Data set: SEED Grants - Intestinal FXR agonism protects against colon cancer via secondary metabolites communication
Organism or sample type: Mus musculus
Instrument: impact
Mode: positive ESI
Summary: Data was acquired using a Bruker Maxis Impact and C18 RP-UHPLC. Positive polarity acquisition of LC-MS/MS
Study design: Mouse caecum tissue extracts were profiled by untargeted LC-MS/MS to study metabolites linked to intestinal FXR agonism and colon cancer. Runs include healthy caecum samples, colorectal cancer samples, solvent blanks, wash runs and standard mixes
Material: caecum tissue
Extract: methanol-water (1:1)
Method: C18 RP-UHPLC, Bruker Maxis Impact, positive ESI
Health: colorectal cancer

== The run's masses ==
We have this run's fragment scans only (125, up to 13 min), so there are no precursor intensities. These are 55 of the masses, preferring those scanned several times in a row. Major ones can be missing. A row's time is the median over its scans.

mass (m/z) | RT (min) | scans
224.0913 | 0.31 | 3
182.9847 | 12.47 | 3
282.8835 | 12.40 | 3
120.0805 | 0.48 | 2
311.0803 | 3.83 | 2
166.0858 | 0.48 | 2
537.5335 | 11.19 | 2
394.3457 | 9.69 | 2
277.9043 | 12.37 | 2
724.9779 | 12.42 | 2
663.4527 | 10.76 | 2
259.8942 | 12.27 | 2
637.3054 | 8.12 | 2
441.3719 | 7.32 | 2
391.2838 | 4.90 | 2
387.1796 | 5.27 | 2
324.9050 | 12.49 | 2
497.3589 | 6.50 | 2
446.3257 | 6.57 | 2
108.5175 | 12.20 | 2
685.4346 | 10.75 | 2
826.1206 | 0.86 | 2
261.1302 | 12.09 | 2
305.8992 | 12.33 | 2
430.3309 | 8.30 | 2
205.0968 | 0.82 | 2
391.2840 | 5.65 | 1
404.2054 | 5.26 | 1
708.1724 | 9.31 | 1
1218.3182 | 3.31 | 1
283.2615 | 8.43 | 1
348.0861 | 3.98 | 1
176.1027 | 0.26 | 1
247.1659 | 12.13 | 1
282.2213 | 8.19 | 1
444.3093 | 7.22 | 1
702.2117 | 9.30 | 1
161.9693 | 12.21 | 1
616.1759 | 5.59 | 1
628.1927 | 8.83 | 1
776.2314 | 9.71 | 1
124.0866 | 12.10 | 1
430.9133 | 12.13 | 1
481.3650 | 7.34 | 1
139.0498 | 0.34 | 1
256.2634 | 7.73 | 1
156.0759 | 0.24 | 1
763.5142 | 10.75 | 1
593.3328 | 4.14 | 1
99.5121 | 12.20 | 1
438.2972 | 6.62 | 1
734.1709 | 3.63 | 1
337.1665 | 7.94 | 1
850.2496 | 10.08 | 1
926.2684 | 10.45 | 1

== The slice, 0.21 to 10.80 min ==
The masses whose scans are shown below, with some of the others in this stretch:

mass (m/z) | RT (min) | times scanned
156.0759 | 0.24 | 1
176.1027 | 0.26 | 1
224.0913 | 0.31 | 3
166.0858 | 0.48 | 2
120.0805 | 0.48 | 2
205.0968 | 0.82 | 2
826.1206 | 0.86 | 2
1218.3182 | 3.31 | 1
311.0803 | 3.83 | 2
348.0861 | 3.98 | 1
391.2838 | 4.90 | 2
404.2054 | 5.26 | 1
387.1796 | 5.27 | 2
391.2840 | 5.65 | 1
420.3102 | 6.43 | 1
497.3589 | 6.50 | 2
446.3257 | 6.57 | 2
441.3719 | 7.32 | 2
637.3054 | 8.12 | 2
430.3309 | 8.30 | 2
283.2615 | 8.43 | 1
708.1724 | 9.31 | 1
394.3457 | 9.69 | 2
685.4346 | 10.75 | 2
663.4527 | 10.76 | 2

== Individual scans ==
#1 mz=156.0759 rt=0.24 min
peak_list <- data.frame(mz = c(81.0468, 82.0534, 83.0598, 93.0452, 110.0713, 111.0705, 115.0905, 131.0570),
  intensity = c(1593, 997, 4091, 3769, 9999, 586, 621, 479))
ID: Putatively histidine (C6H9N3O2, [M+H]+): NC(Cc1cnc[nH]1)C(=O)O. Belongs to Organic acids and derivatives / Carboxylic acids and derivatives.
Peaks:
- m/z 83.0598 C4H7N2+ (*Cc1cnc[nH]1)
- m/z 93.0452 C5H5N2+ loss of CH5NO2
- m/z 110.0713 C5H8N3+ histidine immonium

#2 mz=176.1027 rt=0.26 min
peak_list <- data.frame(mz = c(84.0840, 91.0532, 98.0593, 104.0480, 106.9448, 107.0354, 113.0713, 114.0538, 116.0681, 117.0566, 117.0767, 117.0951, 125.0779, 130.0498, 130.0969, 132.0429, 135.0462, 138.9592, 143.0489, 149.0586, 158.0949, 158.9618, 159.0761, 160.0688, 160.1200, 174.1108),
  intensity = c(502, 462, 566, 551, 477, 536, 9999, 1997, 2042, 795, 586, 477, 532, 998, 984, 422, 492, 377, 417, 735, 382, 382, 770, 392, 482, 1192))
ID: Likely formula C6H13N3O3 ([M+H]+, ion C6H14N3O3+). Confidence 1.00. Class: Carboxylic acids and derivatives.
Structure candidates for C6H13N3O3 [M+H]+, most likely first:
- Citrulline, NC(=O)NCCCC(N)C(=O)O (28%)
- 5-Guanidino-2-hydroxypentanoic acid, N=C(N)NCCCC(O)C(=O)O (7%)
- something else (65%)
Peaks:
- m/z 98.0593 C5H8NO+ loss of CH6N2O2
- m/z 113.0713 C5H9N2O+ loss of CH5NO2
- m/z 114.0538 C5H8NO2+ loss of CH6N2O
- m/z 130.0498 C5H8NO3+ loss of CH6N2
- m/z 130.0969 C5H12N3O+ loss of CH2O2
- m/z 159.0761 C6H11N2O3+ loss of NH3

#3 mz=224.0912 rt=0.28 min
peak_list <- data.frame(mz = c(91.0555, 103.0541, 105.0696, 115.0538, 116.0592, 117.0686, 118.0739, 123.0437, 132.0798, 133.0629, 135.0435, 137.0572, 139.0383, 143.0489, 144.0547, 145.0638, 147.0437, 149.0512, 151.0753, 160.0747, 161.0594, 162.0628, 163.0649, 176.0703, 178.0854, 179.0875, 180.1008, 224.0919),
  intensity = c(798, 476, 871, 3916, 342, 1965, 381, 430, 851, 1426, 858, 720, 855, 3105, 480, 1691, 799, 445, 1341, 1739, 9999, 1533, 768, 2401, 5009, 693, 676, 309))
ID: Likely formula C11H13NO4 ([M+H]+, ion C11H14NO4+). Confidence 0.98.
Structure candidates for C11H13NO4 [M+H]+, most likely first:
- CC1(C(=O)O)NCCc2cc(O)c(O)cc21 (33%)
- CC1NC(C(=O)O)Cc2cc(O)c(O)cc21 (17%)
- something else (50%)
Peaks:
- m/z 103.0541 C8H7+
- m/z 105.0696 C8H9+
- m/z 115.0538 C9H7+
- m/z 123.0437 C7H7O2+
- m/z 132.0798 C9H10N+ loss of C2H4O4
- m/z 135.0435 C8H7O2+ loss of C3H7NO2
- m/z 139.0383 C7H7O3+ loss of C4H7NO
- m/z 143.0489 C10H7O+
- m/z 145.0638 C10H9O+ loss of CH5NO3
- m/z 147.0437 C9H7O2+ loss of C2H7NO2
- m/z 151.0753 C9H11O2+ loss of C2H3NO2
- m/z 160.0747 C10H10NO+ loss of CH2O2 + H2O
- m/z 161.0594 C10H9O2+ loss of CH5NO2
- m/z 176.0703 C10H10NO2+ loss of CH4O2
- m/z 178.0854 C10H12NO2+ loss of CH2O2
- m/z 180.1008 C10H14NO2+ loss of CO2
- m/z 224.0919 C11H14NO4+ precursor

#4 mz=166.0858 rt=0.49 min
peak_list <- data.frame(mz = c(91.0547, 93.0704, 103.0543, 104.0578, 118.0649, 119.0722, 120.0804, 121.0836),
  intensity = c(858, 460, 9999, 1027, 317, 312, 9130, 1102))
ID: [M+H]+ of Phenylalanine (C9H11NO2); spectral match. NC(Cc1ccccc1)C(=O)O. Belongs to Organic acids and derivatives > Carboxylic acids and derivatives.
Peaks:
- m/z 91.0547 C7H7+ benzyl/tropylium
- m/z 93.0704 C7H9+ (*Cc1ccccc1)
- m/z 103.0543 C8H7+ loss of CH5NO2
- m/z 120.0804 C8H10N+ phenylalanine immonium

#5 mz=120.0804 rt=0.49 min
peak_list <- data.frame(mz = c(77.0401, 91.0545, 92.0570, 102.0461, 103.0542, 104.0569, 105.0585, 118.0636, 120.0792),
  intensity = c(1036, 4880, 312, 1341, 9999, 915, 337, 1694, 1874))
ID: Composition C8H10N+; not identified further. Confidence 1.00.
Peaks:
- m/z 91.0545 C7H7+ loss of CH3N
- m/z 102.0461 C8H6+•
- m/z 103.0542 C8H7+ loss of NH3
- m/z 120.0792 C8H10N+ precursor

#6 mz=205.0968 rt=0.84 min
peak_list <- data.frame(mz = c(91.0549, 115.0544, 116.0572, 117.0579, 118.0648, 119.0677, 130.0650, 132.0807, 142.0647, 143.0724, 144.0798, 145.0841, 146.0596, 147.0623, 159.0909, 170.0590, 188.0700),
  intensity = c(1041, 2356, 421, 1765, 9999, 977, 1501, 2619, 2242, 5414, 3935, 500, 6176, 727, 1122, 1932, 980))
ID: Tryptophan, C11H12N2O2, [M+H]+, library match (level 2). SMILES NC(Cc1c[nH]c2ccccc12)C(=O)O. (Indoles and derivatives).
Peaks:
- m/z 91.0549 C7H7+
- m/z 115.0544 C9H7+ loss of C2H6N2O2
- m/z 117.0579 C8H7N+•
- m/z 118.0648 C8H8N+ (*c1c[nH]c2ccccc12)
- m/z 130.0650 C9H8N+ indolylmethyl (quinolinium)
- m/z 132.0807 C9H10N+ (*Cc1c[nH]c2ccccc12)
- m/z 142.0647 C10H8N+ loss of CH5NO2
- m/z 143.0724 C10H9N+•
- m/z 144.0798 C10H10N+ loss of CH3NO2
- m/z 146.0596 C9H8NO+ loss of C2H5NO
- m/z 159.0909 C10H11N2+ tryptophan immonium
- m/z 170.0590 C11H8NO+ loss of H2O + NH3
- m/z 188.0700 C11H10NO2+ loss of NH3

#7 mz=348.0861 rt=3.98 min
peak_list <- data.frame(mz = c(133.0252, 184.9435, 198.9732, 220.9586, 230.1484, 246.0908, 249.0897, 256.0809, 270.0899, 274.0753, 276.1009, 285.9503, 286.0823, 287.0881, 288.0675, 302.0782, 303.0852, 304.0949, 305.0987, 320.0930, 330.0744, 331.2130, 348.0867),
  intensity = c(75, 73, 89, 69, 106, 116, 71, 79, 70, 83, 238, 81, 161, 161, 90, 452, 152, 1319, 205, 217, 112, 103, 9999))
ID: Likely formula C20H13NO5 ([M+H]+, ion C20H14NO5+). Confidence 0.91.
Peaks:
- m/z 246.0908 C17H12NO+
- m/z 249.0897 C17H13O2+ loss of C3HNO3
- m/z 270.0899 C19H12NO+ loss of CH2O4
- m/z 276.1009 C18H14NO2+ loss of C2O3
- m/z 304.0949 C19H14NO3+ loss of CO2
- m/z 330.0744 C20H12NO4+ loss of H2O
- m/z 348.0867 C20H14NO5+ precursor

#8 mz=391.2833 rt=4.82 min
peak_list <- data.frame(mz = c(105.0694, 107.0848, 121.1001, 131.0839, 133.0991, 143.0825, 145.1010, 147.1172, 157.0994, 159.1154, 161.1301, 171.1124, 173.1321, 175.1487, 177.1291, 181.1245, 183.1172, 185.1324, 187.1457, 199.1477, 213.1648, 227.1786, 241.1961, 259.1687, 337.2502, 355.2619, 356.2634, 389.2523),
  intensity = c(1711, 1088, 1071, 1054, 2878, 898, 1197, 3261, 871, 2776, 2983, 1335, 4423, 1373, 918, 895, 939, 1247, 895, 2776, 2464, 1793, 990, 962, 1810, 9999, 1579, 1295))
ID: Likely formula C24H38O4 ([M+H]+, ion C24H39O4+). Confidence 0.79. Class: Steroids and steroid derivatives.
Structure candidates, most likely first:
- CC(CCC(=O)O)C1CCC2C3CC(=O)C4CC(O)CCC4(C)C3CCC12C as [M+H]+ (16%)
- 3beta,7beta-Dihydroxychol-5-en-24-oic Acid, CC(CCC(=O)O)C1CCC2C3C(O)C=C4CC(O)CCC4(C)C3CCC12C as [M+H]+ (6%)
- Muricholic acid, CC(CCC(=O)O)C1CCC2C3C(O)C(O)C4CC(O)CCC4(C)C3CCC12C as [M+H-H2O]+ (4%)
- 12alpha-hydroxy-3-oxo-5beta-cholan-24-oate, CC(CCC(=O)O)C1CCC2C3CCC4CC(=O)CCC4(C)C3CC(O)C12C as [M+H]+ (4%)
- something else (70%)
Peaks:
- m/z 105.0694 C8H9+
- m/z 107.0848 C8H11+
- m/z 121.1001 C9H13+
- m/z 145.1010 C11H13+
- m/z 147.1172 C11H15+
- m/z 173.1321 C13H17+
- m/z 175.1487 C13H19+
- m/z 183.1172 C14H15+
- m/z 185.1324 C14H17+
- m/z 199.1477 C15H19+
- m/z 227.1786 C17H23+
- m/z 259.1687 C17H23O2+
- m/z 355.2619 C24H35O2+ loss of 2 H2O

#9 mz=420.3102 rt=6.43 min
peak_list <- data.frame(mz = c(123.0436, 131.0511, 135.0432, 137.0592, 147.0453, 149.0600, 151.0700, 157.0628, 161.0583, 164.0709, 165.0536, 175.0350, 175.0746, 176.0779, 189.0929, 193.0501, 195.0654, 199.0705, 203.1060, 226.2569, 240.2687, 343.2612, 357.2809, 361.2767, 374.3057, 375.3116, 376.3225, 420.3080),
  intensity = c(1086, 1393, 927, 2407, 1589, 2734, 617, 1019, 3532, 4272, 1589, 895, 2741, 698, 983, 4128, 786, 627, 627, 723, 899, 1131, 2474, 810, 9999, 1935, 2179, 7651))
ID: Likely formula C25H41NO4 ([M+H]+, ion C25H42NO4+). Confidence 0.94.
Structure candidates for C25H41NO4 [M+H]+, most likely first:
- CCCCCCCCCCCCCCCC1NC(C(=O)O)Cc2cc(O)c(O)cc21 (in silico) (16%)
- something else (84%)
Peaks:
- m/z 123.0436 C7H7O2+
- m/z 135.0432 C8H7O2+
- m/z 137.0592 C8H9O2+
- m/z 149.0600 C9H9O2+
- m/z 164.0709 C9H10NO2+
- m/z 165.0536 C9H9O3+
- m/z 175.0746 C11H11O2+
- m/z 195.0654 C10H11O4+
- m/z 203.1060 C13H15O2+
- m/z 240.2687 C16H34N+
- m/z 343.2612 C23H35O2+ loss of C2H7NO2
- m/z 374.3057 C24H40NO2+ loss of CH2O2
- m/z 420.3080 C25H42NO4+ precursor

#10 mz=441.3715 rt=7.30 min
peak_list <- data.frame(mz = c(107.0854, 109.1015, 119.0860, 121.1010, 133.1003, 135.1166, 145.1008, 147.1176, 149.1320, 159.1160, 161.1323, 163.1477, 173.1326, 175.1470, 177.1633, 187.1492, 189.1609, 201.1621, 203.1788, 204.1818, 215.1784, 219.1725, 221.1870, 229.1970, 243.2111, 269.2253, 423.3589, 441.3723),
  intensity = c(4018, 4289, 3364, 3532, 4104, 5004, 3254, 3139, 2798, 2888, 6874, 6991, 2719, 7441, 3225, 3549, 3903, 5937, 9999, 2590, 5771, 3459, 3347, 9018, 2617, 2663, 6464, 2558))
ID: Composition C30H49O2+; not identified further. Confidence 1.00. Class: Prenol lipids.
Peaks:
- m/z 107.0854 C8H11+
- m/z 109.1015 C8H13+
- m/z 119.0860 C9H11+
- m/z 121.1010 C9H13+
- m/z 133.1003 C10H13+
- m/z 135.1166 C10H15+
- m/z 145.1008 C11H13+
- m/z 149.1320 C11H17+
- m/z 159.1160 C12H15+
- m/z 161.1323 C12H17+
- m/z 163.1477 C12H19+
- m/z 173.1326 C13H17+
- m/z 175.1470 C13H19+
- m/z 177.1633 C13H21+
- m/z 203.1788 C15H23+
- m/z 215.1784 C16H23+
- m/z 243.2111 C18H27+
- m/z 269.2253 C20H29+
- m/z 441.3723 C30H49O2+ precursor

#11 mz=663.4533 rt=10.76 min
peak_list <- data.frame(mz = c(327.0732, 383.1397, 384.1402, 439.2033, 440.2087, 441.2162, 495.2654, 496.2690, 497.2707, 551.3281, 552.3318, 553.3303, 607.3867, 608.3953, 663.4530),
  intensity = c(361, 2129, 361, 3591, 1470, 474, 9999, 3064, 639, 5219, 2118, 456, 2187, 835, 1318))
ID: C42H63O4P, seen as [M+H]+. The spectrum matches Tris(2,4-di-tert-butylphenyl)phosphate, CC(C)(C)c1ccc(OP(=O)(Oc2ccc(C(C)(C)C)cc2C(C)(C)C)Oc2ccc(C(C)(C)C)cc2C(C)(C)C)c(C(C)(C)C)c1 (MSI level 2). Belongs to Organic acids and derivatives > Organic phosphoric acids and derivatives.
Peaks:
- m/z 383.1397 C22H24O4P+
- m/z 439.2033 C26H32O4P+
- m/z 495.2654 C30H40O4P+
- m/z 551.3281 C34H48O4P+
- m/z 663.4530 C42H64O4P+ precursor

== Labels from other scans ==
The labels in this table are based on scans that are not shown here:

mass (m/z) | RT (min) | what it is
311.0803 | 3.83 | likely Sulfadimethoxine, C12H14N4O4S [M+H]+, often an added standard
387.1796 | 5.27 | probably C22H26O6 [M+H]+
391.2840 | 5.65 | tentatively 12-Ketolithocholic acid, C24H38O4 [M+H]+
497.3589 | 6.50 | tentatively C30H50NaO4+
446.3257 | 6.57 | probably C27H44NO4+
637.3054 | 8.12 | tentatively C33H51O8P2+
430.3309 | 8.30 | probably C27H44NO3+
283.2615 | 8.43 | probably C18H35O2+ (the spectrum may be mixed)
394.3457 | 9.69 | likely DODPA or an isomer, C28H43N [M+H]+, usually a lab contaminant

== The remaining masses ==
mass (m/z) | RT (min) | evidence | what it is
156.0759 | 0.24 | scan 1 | putatively histidine, C6H9N3O2 [M+H]+
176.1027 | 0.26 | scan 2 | probably C6H13N3O3 [M+H]+
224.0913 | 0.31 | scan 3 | probably C11H13NO4 [M+H]+
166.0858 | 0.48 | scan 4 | putatively Phenylalanine, C9H11NO2 [M+H]+
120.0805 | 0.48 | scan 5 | C8H10N+
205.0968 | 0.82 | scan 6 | putatively Tryptophan, C11H12N2O2 [M+H]+
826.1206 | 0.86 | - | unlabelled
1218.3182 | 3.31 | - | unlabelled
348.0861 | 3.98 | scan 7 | probably C20H13NO5 [M+H]+
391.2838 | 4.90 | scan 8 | probably C24H38O4 [M+H]+
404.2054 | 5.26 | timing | probably [M+NH4]+ of the molecule that gives 387.1796 (C22H26O6)
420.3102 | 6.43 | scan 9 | probably C25H41NO4 [M+H]+
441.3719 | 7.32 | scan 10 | C30H49O2+
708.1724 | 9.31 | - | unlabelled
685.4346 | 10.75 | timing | probably [M+Na]+ of the molecule that gives 663.4527 (putatively Tris(2,4-di-tert-butylphenyl)phosphate), usually a lab contaminant
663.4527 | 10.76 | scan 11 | putatively Tris(2,4-di-tert-butylphenyl)phosphate, C42H63O4P [M+H]+, usually a lab contaminant

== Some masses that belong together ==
- At 5.27 min, 2 masses probably come from one molecule, C22H26O6: 387.1796 [M+H]+ and 404.2054 [M+NH4]+.
- At 10.76 min, 2 masses probably come from one molecule, putatively Tris(2,4-di-tert-butylphenyl)phosphate (C42H63O4P), usually a lab contaminant: 663.4527 [M+H]+ and 685.4346 [M+Na]+.